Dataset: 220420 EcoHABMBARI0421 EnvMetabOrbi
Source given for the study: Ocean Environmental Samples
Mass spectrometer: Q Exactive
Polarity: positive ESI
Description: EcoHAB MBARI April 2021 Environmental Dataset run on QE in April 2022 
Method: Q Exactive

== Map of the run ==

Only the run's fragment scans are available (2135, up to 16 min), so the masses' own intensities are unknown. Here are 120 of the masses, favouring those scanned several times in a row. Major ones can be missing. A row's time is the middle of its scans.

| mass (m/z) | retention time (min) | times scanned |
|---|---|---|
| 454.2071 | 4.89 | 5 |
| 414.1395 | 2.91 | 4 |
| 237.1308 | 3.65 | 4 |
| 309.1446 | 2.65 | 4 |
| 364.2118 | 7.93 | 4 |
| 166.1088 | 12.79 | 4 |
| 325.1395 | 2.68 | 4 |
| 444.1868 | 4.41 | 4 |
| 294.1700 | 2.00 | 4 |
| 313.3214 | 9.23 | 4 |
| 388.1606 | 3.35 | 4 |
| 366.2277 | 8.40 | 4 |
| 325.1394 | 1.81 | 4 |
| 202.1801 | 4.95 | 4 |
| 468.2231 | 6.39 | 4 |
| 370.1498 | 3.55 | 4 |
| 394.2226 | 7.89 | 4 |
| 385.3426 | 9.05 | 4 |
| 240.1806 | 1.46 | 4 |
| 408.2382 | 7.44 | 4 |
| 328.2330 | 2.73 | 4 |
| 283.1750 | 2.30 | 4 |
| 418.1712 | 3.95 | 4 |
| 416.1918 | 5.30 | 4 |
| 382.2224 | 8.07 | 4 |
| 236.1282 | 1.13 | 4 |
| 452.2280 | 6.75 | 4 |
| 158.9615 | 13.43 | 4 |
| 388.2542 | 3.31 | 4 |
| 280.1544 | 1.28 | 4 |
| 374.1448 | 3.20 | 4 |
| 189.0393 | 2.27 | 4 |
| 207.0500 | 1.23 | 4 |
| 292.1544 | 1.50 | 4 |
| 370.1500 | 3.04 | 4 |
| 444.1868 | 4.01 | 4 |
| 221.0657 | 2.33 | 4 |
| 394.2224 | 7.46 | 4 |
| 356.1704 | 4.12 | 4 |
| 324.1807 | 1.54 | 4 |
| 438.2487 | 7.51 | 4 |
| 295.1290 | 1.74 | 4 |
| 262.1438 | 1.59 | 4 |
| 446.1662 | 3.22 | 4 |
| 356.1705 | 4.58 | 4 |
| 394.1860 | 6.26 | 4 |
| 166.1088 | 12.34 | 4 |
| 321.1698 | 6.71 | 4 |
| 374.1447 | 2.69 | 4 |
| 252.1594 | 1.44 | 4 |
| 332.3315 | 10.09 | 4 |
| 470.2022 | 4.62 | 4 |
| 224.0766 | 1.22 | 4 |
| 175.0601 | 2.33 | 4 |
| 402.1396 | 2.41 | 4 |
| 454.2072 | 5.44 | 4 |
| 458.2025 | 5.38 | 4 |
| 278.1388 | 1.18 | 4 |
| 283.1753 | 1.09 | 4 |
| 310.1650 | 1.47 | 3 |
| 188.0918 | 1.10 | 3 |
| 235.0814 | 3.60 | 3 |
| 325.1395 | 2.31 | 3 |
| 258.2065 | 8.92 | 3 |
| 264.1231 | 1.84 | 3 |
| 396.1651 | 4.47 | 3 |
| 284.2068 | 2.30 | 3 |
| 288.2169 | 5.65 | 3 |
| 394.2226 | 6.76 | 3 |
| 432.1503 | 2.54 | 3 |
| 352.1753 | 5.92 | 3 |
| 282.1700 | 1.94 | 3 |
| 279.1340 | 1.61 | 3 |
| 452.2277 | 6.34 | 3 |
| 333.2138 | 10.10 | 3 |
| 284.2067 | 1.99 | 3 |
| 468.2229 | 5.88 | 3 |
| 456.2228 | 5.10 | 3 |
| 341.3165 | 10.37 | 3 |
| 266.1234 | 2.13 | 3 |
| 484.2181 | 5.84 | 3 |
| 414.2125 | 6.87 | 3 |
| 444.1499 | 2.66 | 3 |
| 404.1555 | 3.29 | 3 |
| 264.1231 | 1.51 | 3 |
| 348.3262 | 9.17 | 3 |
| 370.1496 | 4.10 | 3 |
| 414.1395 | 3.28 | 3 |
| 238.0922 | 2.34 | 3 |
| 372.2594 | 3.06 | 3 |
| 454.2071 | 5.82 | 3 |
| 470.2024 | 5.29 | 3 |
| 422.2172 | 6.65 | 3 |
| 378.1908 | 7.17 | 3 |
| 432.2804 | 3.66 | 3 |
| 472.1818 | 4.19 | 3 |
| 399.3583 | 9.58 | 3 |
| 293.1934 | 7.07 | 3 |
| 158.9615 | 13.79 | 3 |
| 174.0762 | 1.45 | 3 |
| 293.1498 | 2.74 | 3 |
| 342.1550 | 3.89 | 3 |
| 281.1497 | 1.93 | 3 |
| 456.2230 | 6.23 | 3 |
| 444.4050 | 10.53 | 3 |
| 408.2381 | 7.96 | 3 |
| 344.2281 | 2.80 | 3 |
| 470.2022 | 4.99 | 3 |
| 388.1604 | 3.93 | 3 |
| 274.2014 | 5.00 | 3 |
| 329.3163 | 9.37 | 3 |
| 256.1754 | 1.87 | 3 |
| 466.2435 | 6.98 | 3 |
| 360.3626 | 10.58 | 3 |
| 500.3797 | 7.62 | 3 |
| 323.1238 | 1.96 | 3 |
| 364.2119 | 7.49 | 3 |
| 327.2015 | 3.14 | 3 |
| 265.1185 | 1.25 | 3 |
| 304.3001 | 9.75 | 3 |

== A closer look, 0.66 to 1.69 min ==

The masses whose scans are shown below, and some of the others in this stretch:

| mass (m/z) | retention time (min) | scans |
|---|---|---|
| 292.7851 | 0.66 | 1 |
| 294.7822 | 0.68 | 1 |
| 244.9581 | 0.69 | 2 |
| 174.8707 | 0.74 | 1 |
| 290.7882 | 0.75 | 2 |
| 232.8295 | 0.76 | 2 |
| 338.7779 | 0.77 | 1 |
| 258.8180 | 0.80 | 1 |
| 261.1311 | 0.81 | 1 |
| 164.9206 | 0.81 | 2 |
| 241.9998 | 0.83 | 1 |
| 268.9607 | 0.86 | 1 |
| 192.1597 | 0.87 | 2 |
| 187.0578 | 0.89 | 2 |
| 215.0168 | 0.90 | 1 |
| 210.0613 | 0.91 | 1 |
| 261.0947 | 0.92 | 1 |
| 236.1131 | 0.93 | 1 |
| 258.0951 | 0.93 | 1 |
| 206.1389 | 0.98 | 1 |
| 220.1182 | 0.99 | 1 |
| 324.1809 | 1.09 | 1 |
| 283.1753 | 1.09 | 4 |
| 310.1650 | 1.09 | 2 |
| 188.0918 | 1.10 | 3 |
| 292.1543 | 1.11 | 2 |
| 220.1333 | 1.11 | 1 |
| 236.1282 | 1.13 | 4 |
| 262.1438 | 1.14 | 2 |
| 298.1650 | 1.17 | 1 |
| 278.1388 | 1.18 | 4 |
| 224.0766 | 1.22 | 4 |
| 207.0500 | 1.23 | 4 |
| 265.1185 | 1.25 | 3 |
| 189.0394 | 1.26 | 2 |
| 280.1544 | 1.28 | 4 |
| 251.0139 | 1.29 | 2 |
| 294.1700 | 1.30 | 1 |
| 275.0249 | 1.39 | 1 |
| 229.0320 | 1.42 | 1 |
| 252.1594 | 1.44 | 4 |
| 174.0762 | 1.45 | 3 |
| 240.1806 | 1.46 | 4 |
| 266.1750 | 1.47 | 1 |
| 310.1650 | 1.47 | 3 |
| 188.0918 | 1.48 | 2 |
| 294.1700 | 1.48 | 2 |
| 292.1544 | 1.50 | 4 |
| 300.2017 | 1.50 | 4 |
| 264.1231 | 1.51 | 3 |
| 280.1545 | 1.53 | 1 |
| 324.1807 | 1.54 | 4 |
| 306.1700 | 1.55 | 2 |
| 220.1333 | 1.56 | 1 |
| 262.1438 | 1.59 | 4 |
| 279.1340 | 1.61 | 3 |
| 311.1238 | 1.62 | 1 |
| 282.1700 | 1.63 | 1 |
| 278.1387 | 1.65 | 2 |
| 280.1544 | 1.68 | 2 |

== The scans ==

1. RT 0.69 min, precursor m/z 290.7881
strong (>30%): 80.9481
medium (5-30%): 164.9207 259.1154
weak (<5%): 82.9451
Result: Likely inorganic or metal-containing ion.

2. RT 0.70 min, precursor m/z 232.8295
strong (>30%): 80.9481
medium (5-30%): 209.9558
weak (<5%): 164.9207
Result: Likely inorganic or metal-containing ion.

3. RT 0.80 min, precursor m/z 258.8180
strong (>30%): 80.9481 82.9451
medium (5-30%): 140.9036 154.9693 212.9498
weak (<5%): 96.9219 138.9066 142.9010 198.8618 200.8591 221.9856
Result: Likely inorganic or metal-containing ion.

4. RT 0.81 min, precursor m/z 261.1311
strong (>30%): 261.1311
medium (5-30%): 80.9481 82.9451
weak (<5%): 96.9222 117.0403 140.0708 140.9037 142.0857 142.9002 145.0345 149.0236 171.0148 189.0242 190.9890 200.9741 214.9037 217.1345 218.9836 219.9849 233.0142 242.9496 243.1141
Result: Composition C10H22NaO6+; not identified further. Another ion of the same compound would help confirm this.

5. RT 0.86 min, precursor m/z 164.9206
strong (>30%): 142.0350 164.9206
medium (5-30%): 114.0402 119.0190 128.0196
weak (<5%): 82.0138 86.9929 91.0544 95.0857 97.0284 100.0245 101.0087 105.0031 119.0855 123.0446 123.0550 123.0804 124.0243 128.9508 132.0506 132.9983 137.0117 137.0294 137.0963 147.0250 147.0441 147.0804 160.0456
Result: No confident match or formula.

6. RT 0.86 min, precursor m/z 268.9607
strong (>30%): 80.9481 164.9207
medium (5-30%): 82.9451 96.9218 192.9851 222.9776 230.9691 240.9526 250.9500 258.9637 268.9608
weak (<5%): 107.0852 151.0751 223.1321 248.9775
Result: Likely inorganic or metal-containing ion.

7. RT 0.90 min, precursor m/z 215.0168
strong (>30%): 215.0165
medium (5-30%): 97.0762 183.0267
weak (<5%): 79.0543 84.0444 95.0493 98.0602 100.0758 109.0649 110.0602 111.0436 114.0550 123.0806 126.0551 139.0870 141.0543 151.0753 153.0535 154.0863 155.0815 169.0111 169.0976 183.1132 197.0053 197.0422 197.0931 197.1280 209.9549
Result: Tentative composition C6H8NaO7+. Another ion of the same compound would help confirm this.

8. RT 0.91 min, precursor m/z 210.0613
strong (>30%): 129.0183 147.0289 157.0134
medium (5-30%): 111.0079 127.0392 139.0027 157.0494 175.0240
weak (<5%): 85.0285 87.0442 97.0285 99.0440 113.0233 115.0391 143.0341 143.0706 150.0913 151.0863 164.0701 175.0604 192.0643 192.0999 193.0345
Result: [M+NH4]+ of C6H8O7: Citric acid, O=C(O)CC(O)(CC(=O)O)C(=O)O. Likely class: Carboxylic acids and derivatives.
Peaks:
m/z 175.0240 C6H7O6+ (loss of H2O + NH3)
m/z 157.0134 C6H5O5+ (loss of 2 H2O + NH3)
m/z 147.0289 C5H7O5+ (loss of CH5NO2)
m/z 129.0183 C5H5O4+
m/z 111.0079 C5H3O3+
m/z 97.0285 C5H5O2+
Ranked candidates for C6H8O7 [M+NH4]+:
Citric acid, O=C(O)CC(O)(CC(=O)O)C(=O)O, p=90%
none of these, p=10%

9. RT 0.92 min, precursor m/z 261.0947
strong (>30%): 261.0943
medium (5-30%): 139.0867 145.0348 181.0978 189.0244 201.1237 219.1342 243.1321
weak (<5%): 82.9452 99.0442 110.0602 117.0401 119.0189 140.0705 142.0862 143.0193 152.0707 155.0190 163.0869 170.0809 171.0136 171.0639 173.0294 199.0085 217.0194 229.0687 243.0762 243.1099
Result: Precursor loses CH4O to 229.0687. Small ions: 152.0707 C8H10NO2+, 142.0862 C7H12NO2+, 140.0705 C7H10NO2+, 139.0867 C7H11N2O+, 110.0602 C6H8NO+, 99.0442 C5H7O2+.

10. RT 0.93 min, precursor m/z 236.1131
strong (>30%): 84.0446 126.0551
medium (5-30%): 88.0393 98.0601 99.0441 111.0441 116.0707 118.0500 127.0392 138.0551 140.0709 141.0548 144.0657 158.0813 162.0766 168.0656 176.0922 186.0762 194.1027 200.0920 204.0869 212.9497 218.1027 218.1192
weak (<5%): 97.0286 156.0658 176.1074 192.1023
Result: [M+H]+ of C9H17NO6; probably Methyl 2-acetamido-2-deoxy-glucopyranoside, COC1OC(CO)C(O)C(O)C1NC(C)=O or a near isomer. Likely class: Organooxygen compounds.
Peaks:
m/z 218.1027 C9H16NO5+ (loss of H2O)
m/z 204.0869 C8H14NO5+ (loss of CH4O)
m/z 200.0920 C9H14NO4+ (loss of 2 H2O)
m/z 194.1027 C7H16NO5+ (loss of C2H2O)
m/z 186.0762 C8H12NO4+
m/z 176.0922 C7H14NO4+ (loss of C2H4O2)
m/z 168.0656 C8H10NO3+
m/z 162.0766 C6H12NO4+ (loss of C3H6O2)
m/z 158.0813 C7H12NO3+ (loss of C2H6O3)
m/z 156.0658 C7H10NO3+
m/z 144.0657 C6H10NO3+ (loss of C3H8O3)
m/z 141.0548 C7H9O3+
m/z 140.0709 C7H10NO2+
m/z 138.0551 C7H8NO2+
m/z 127.0392 C6H7O3+
m/z 126.0551 C6H8NO2+
m/z 118.0500 C4H8NO3+
m/z 116.0707 C5H10NO2+
m/z 111.0441 C6H7O2+
m/z 99.0441 C5H7O2+
m/z 98.0601 C5H8NO+
m/z 97.0286 C5H5O2+
m/z 88.0393 C3H6NO2+
m/z 84.0446 C4H6NO+

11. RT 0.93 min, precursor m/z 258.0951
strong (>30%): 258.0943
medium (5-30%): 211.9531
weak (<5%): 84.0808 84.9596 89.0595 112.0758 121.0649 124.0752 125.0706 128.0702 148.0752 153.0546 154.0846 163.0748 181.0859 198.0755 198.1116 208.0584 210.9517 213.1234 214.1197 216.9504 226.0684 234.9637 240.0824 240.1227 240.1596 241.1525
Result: Appears at about the same time as scan 10, and the two masses fit one molecule, C9H17NO6, as [M+H]+ there and [M+Na]+ here. That would make the ion C9H17NNaO6+.

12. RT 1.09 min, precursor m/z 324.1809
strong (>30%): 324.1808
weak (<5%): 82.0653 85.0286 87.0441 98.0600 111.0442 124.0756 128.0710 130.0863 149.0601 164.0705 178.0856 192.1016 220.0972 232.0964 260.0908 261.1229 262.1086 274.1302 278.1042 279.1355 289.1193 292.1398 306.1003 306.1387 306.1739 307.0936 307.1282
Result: Small ions: 130.0863 C6H12NO2+, 128.0710 C6H10NO2+, 124.0756 C7H10NO+, 111.0442 C6H7O2+, 98.0600 C5H8NO+, 87.0441 C4H7O2+, 85.0286 C4H5O2+, 82.0653 C5H8N+.

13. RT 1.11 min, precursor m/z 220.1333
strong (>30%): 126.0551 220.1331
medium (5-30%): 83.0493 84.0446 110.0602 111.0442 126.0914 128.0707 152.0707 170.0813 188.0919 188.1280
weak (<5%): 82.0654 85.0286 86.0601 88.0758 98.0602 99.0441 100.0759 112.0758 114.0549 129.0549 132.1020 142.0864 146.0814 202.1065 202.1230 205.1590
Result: C13H18NO2+; most likely C13H17NO2 as [M+H]+. No structure assigned.
Peaks:
m/z 220.1331 precursor
m/z 202.1230 C13H16NO+ (loss of H2O)
m/z 152.0707 C8H10NO2+ (loss of C5H8)
m/z 142.0864 C7H12NO2+ (loss of C6H6)
m/z 132.1020 C6H14NO2+ (loss of C7H4)
m/z 128.0707 C6H10NO2+ (loss of C7H8)
m/z 126.0914 C7H12NO+ (loss of C6H6O)
m/z 126.0551 C6H8NO2+ (loss of C7H10)
m/z 112.0758 C6H10NO+
m/z 111.0442 C6H7O2+
m/z 110.0602 C6H8NO+
m/z 100.0759 C5H10NO+
m/z 99.0441 C5H7O2+
m/z 98.0602 C5H8NO+
m/z 88.0758 C4H10NO+
m/z 86.0601 C4H8NO+
m/z 85.0286 C4H5O2+
m/z 84.0446 C4H6NO+
m/z 83.0493 C5H7O+
m/z 82.0654 C5H8N+

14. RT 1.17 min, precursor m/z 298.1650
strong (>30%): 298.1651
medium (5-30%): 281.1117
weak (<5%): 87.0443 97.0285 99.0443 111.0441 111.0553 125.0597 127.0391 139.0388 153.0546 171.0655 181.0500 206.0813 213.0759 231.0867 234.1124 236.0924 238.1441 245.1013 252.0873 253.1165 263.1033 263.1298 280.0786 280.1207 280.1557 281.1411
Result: Tentative composition C15H24NO5+.
Peaks:
m/z 298.1651 precursor
m/z 238.1441 C13H20NO3+ (loss of C2H4O2)
m/z 236.0924 C12H14NO4+
m/z 234.1124 C13H16NO3+
m/z 213.0759 C10H13O5+ (loss of C5H11N)
m/z 181.0500 C9H9O4+
m/z 171.0655 C8H11O4+
m/z 153.0546 C8H9O3+
m/z 139.0388 C7H7O3+
m/z 127.0391 C6H7O3+
m/z 125.0597 C7H9O2+
m/z 111.0441 C6H7O2+
m/z 99.0443 C5H7O2+
m/z 97.0285 C5H5O2+
m/z 87.0443 C4H7O2+

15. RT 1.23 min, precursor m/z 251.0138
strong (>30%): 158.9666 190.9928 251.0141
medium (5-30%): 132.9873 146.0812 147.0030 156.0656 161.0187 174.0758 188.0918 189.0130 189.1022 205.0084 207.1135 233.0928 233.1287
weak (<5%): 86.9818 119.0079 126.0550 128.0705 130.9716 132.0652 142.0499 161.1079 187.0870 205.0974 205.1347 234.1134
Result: Reads as calcium adduct ion (CaC6H13NO5S+).

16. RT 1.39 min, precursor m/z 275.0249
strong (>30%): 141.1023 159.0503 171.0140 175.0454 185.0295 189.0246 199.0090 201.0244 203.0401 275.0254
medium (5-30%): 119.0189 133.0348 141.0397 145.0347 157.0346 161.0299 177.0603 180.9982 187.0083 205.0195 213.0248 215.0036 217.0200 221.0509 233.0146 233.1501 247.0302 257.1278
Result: Precursor loses CO to 247.0302, C2H4O2 to 215.0036, C2H2O3 to 201.0244, C3H2O3 to 189.0246.

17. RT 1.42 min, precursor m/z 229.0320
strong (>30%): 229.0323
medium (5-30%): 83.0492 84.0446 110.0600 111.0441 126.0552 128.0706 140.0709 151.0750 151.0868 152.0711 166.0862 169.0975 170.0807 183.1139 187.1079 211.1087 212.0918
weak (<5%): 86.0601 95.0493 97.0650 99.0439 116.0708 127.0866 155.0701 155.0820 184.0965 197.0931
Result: Composition C7H10NaO7+; not identified further. Another ion of the same compound would help confirm this.

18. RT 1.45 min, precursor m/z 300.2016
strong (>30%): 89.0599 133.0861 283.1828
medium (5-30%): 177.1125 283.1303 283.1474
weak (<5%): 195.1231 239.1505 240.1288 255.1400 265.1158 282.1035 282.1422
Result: Tentative composition C12H30NO7+. Another ion of the same compound would help confirm this.
Peaks:
m/z 133.0861 C6H13O3+
m/z 89.0599 C4H9O2+

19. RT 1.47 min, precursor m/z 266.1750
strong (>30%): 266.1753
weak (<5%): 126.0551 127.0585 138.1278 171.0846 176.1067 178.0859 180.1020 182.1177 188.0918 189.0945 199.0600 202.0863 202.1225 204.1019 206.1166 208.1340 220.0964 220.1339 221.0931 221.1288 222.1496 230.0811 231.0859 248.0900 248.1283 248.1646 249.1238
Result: Composition C15H24NO3+; not identified further.

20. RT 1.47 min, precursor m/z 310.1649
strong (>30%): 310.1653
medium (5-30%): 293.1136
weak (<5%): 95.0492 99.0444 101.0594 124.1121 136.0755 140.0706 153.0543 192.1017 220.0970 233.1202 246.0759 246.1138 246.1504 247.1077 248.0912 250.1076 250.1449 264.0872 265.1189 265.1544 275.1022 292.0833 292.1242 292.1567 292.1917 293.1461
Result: Tentative composition C16H24NO5+.

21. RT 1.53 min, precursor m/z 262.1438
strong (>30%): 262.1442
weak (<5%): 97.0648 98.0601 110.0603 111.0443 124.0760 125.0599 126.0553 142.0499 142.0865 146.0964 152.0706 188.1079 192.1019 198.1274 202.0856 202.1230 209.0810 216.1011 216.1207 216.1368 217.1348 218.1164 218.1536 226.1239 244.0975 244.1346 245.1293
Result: Composition C15H20NO3+; not identified further.
Peaks:
m/z 262.1442 precursor
m/z 218.1536 C14H20NO+ (loss of CO2)
m/z 202.1230 C13H16NO+ (loss of C2H4O2)
m/z 202.0856 C12H12NO2+ (loss of C3H8O)
m/z 198.1274 C14H16N+ (loss of CH2O2 + H2O)
m/z 192.1019 C11H14NO2+ (loss of C4H6O)
m/z 188.1079 C12H14NO+ (loss of C3H6O2)
m/z 152.0706 C8H10NO2+
m/z 146.0964 C10H12N+
m/z 142.0865 C7H12NO2+
m/z 142.0499 C6H8NO3+
m/z 126.0553 C6H8NO2+
m/z 125.0599 C7H9O2+
m/z 124.0760 C7H10NO+
m/z 111.0443 C6H7O2+
m/z 110.0603 C6H8NO+
m/z 98.0601 C5H8NO+
m/z 97.0648 C6H9O+

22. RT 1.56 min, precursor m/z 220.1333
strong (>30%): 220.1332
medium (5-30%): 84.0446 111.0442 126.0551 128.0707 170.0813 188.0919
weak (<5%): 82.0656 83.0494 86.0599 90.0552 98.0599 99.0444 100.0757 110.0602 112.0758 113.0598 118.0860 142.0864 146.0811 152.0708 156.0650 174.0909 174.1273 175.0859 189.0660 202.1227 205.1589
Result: C13H18NO2+; most likely C13H17NO2 as [M+H]+. No structure assigned.
Peaks:
m/z 220.1332 precursor
m/z 202.1227 C13H16NO+ (loss of H2O)
m/z 174.1273 C12H16N+ (loss of CH2O2)
m/z 174.0909 C11H12NO+ (loss of C2H6O)
m/z 152.0708 C8H10NO2+ (loss of C5H8)
m/z 142.0864 C7H12NO2+ (loss of C6H6)
m/z 128.0707 C6H10NO2+ (loss of C7H8)
m/z 126.0551 C6H8NO2+ (loss of C7H10)
m/z 118.0860 C5H12NO2+
m/z 113.0598 C6H9O2+
m/z 112.0758 C6H10NO+
m/z 111.0442 C6H7O2+
m/z 110.0602 C6H8NO+
m/z 100.0757 C5H10NO+
m/z 99.0444 C5H7O2+
m/z 98.0599 C5H8NO+
m/z 90.0552 C3H8NO2+
m/z 86.0599 C4H8NO+
m/z 84.0446 C4H6NO+
m/z 83.0494 C5H7O+
m/z 82.0656 C5H8N+

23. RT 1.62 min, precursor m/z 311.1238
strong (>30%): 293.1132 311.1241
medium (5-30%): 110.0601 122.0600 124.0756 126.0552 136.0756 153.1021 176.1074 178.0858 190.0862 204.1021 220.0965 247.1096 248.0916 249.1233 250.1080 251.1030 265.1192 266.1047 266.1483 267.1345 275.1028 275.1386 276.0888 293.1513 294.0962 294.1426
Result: C14H19N2O6+; most likely C14H18N2O6 as [M+H]+. No structure assigned.
Peaks:
m/z 311.1241 precursor
m/z 293.1132 C14H17N2O5+ (loss of H2O)
m/z 275.1028 C14H15N2O4+ (loss of 2 H2O)
m/z 267.1345 C13H19N2O4+ (loss of CO2)
m/z 265.1192 C13H17N2O4+ (loss of CH2O2)
m/z 251.1030 C12H15N2O4+ (loss of C2H4O2)
m/z 250.1080 C13H16NO4+ (loss of CH3NO2)
m/z 249.1233 C13H17N2O3+ (loss of CH2O3)
m/z 248.0916 C13H14NO4+ (loss of CH5NO2)
m/z 220.0965 C12H14NO3+ (loss of C2H5NO3)
m/z 204.1021 C12H14NO2+
m/z 190.0862 C11H12NO2+
m/z 178.0858 C10H12NO2+
m/z 176.1074 C11H14NO+
m/z 153.1021 C8H13N2O+
m/z 136.0756 C8H10NO+
m/z 126.0552 C6H8NO2+
m/z 124.0756 C7H10NO+
m/z 122.0600 C7H8NO+
m/z 110.0601 C6H8NO+

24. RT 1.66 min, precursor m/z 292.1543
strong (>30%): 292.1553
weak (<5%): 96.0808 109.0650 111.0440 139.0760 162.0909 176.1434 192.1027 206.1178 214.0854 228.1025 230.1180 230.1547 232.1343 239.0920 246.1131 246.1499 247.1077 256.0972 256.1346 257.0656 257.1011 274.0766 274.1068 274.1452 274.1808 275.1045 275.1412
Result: Composition C16H22NO4+; not identified further.
Peaks:
m/z 292.1553 precursor
m/z 246.1499 C15H20NO2+ (loss of CH2O2)
m/z 246.1131 C14H16NO3+ (loss of C2H6O)
m/z 232.1343 C14H18NO2+ (loss of C2H4O2)
m/z 230.1547 C15H20NO+ (loss of CH2O3)
m/z 230.1180 C14H16NO2+ (loss of C2H6O2)
m/z 228.1025 C14H14NO2+
m/z 206.1178 C12H16NO2+ (loss of C4H6O2)
m/z 192.1027 C11H14NO2+
m/z 176.1434 C12H18N+
m/z 162.0909 C10H12NO+
m/z 139.0760 C8H11O2+
m/z 111.0440 C6H7O2+
m/z 109.0650 C7H9O+
m/z 96.0808 C6H10N+

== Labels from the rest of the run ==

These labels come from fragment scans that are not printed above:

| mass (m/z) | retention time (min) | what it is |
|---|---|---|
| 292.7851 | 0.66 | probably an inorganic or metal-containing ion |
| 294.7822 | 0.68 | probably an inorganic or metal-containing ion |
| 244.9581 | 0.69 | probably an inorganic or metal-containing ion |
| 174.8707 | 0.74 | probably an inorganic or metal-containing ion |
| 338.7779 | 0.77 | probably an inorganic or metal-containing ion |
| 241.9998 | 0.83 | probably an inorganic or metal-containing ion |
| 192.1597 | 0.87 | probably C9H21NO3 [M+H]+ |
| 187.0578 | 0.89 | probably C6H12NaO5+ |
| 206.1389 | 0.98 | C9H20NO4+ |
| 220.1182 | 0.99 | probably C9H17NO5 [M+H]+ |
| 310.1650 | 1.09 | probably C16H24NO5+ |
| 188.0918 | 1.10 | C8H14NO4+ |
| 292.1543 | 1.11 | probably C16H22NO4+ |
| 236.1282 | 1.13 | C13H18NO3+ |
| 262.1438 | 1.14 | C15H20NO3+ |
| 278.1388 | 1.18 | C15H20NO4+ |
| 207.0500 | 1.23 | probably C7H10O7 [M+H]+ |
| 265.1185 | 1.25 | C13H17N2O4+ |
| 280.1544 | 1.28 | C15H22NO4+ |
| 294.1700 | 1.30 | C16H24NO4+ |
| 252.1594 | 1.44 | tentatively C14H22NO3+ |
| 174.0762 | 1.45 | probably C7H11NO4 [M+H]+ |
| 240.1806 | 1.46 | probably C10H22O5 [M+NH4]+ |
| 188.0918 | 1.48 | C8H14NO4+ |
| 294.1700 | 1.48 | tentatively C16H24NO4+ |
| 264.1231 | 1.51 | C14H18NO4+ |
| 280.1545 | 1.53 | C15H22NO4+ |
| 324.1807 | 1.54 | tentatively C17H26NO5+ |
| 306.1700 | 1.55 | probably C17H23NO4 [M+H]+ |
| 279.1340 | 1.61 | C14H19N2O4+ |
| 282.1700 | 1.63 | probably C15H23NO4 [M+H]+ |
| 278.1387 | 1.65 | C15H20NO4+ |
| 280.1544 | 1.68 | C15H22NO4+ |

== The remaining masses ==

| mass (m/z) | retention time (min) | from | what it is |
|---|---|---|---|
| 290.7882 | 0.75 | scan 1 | probably an inorganic or metal-containing ion |
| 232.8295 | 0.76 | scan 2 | probably an inorganic or metal-containing ion |
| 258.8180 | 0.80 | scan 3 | probably an inorganic or metal-containing ion |
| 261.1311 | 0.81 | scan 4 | probably C10H22NaO6+ |
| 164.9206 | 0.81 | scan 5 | unlabelled |
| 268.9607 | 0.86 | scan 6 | probably an inorganic or metal-containing ion |
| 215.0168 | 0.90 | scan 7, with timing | probably [M+Na]+ of the molecule that gives 210.0613 (Citric acid) |
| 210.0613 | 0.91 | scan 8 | Citric acid, C6H8O7 [M+NH4]+ |
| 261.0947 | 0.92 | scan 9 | unlabelled |
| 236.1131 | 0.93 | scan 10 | likely Methyl 2-acetamido-2-deoxy-glucopyranoside or an isomer, C9H17NO6 [M+H]+ |
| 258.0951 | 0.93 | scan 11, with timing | probably [M+Na]+ of the molecule that gives 236.1131 (likely Methyl 2-acetamido-2-deoxy-glucopyranoside or an isomer) |
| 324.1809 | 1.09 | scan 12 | unlabelled |
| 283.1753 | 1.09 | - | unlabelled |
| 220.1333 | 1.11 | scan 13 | probably C13H17NO2 [M+H]+ |
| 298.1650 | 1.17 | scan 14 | tentatively C15H24NO5+ |
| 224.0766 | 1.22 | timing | probably [M+NH4]+ of the molecule that gives 207.0500 (C7H10O7) |
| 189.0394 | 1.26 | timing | probably [M+H-H2O]+ of the molecule that gives 207.0500 (C7H10O7) |
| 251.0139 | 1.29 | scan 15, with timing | probably [M+2Na-H]+ of the molecule that gives 207.0500 (C7H10O7) |
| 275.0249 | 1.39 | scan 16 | unlabelled |
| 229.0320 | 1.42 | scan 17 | probably C7H10NaO7+ |
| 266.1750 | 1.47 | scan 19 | probably C15H24NO3+ |
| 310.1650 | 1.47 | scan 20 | tentatively C16H24NO5+ |
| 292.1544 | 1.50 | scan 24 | C16H22NO4+ |
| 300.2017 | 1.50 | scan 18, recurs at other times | tentatively C12H30NO7+ (perhaps background, or a peak's tail) |
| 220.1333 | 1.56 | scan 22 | probably C13H17NO2 [M+H]+ |
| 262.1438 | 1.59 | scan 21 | C15H20NO3+ |
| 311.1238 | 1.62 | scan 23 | probably C14H18N2O6 [M+H]+ |

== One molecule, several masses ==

- At 0.91 min, 2 masses probably come from one molecule, Citric acid (C6H8O7): 210.0613 [M+NH4]+ and 215.0168 [M+Na]+.
- At 0.93 min, 2 masses probably come from one molecule, likely Methyl 2-acetamido-2-deoxy-glucopyranoside or an isomer (C9H17NO6): 236.1131 [M+H]+ and 258.0951 [M+Na]+.
- At 1.23 min, 4 masses probably come from one molecule, C7H10O7: 207.0500 [M+H]+, 224.0766 [M+NH4]+, 189.0394 [M+H-H2O]+ and 251.0139 [M+2Na-H]+.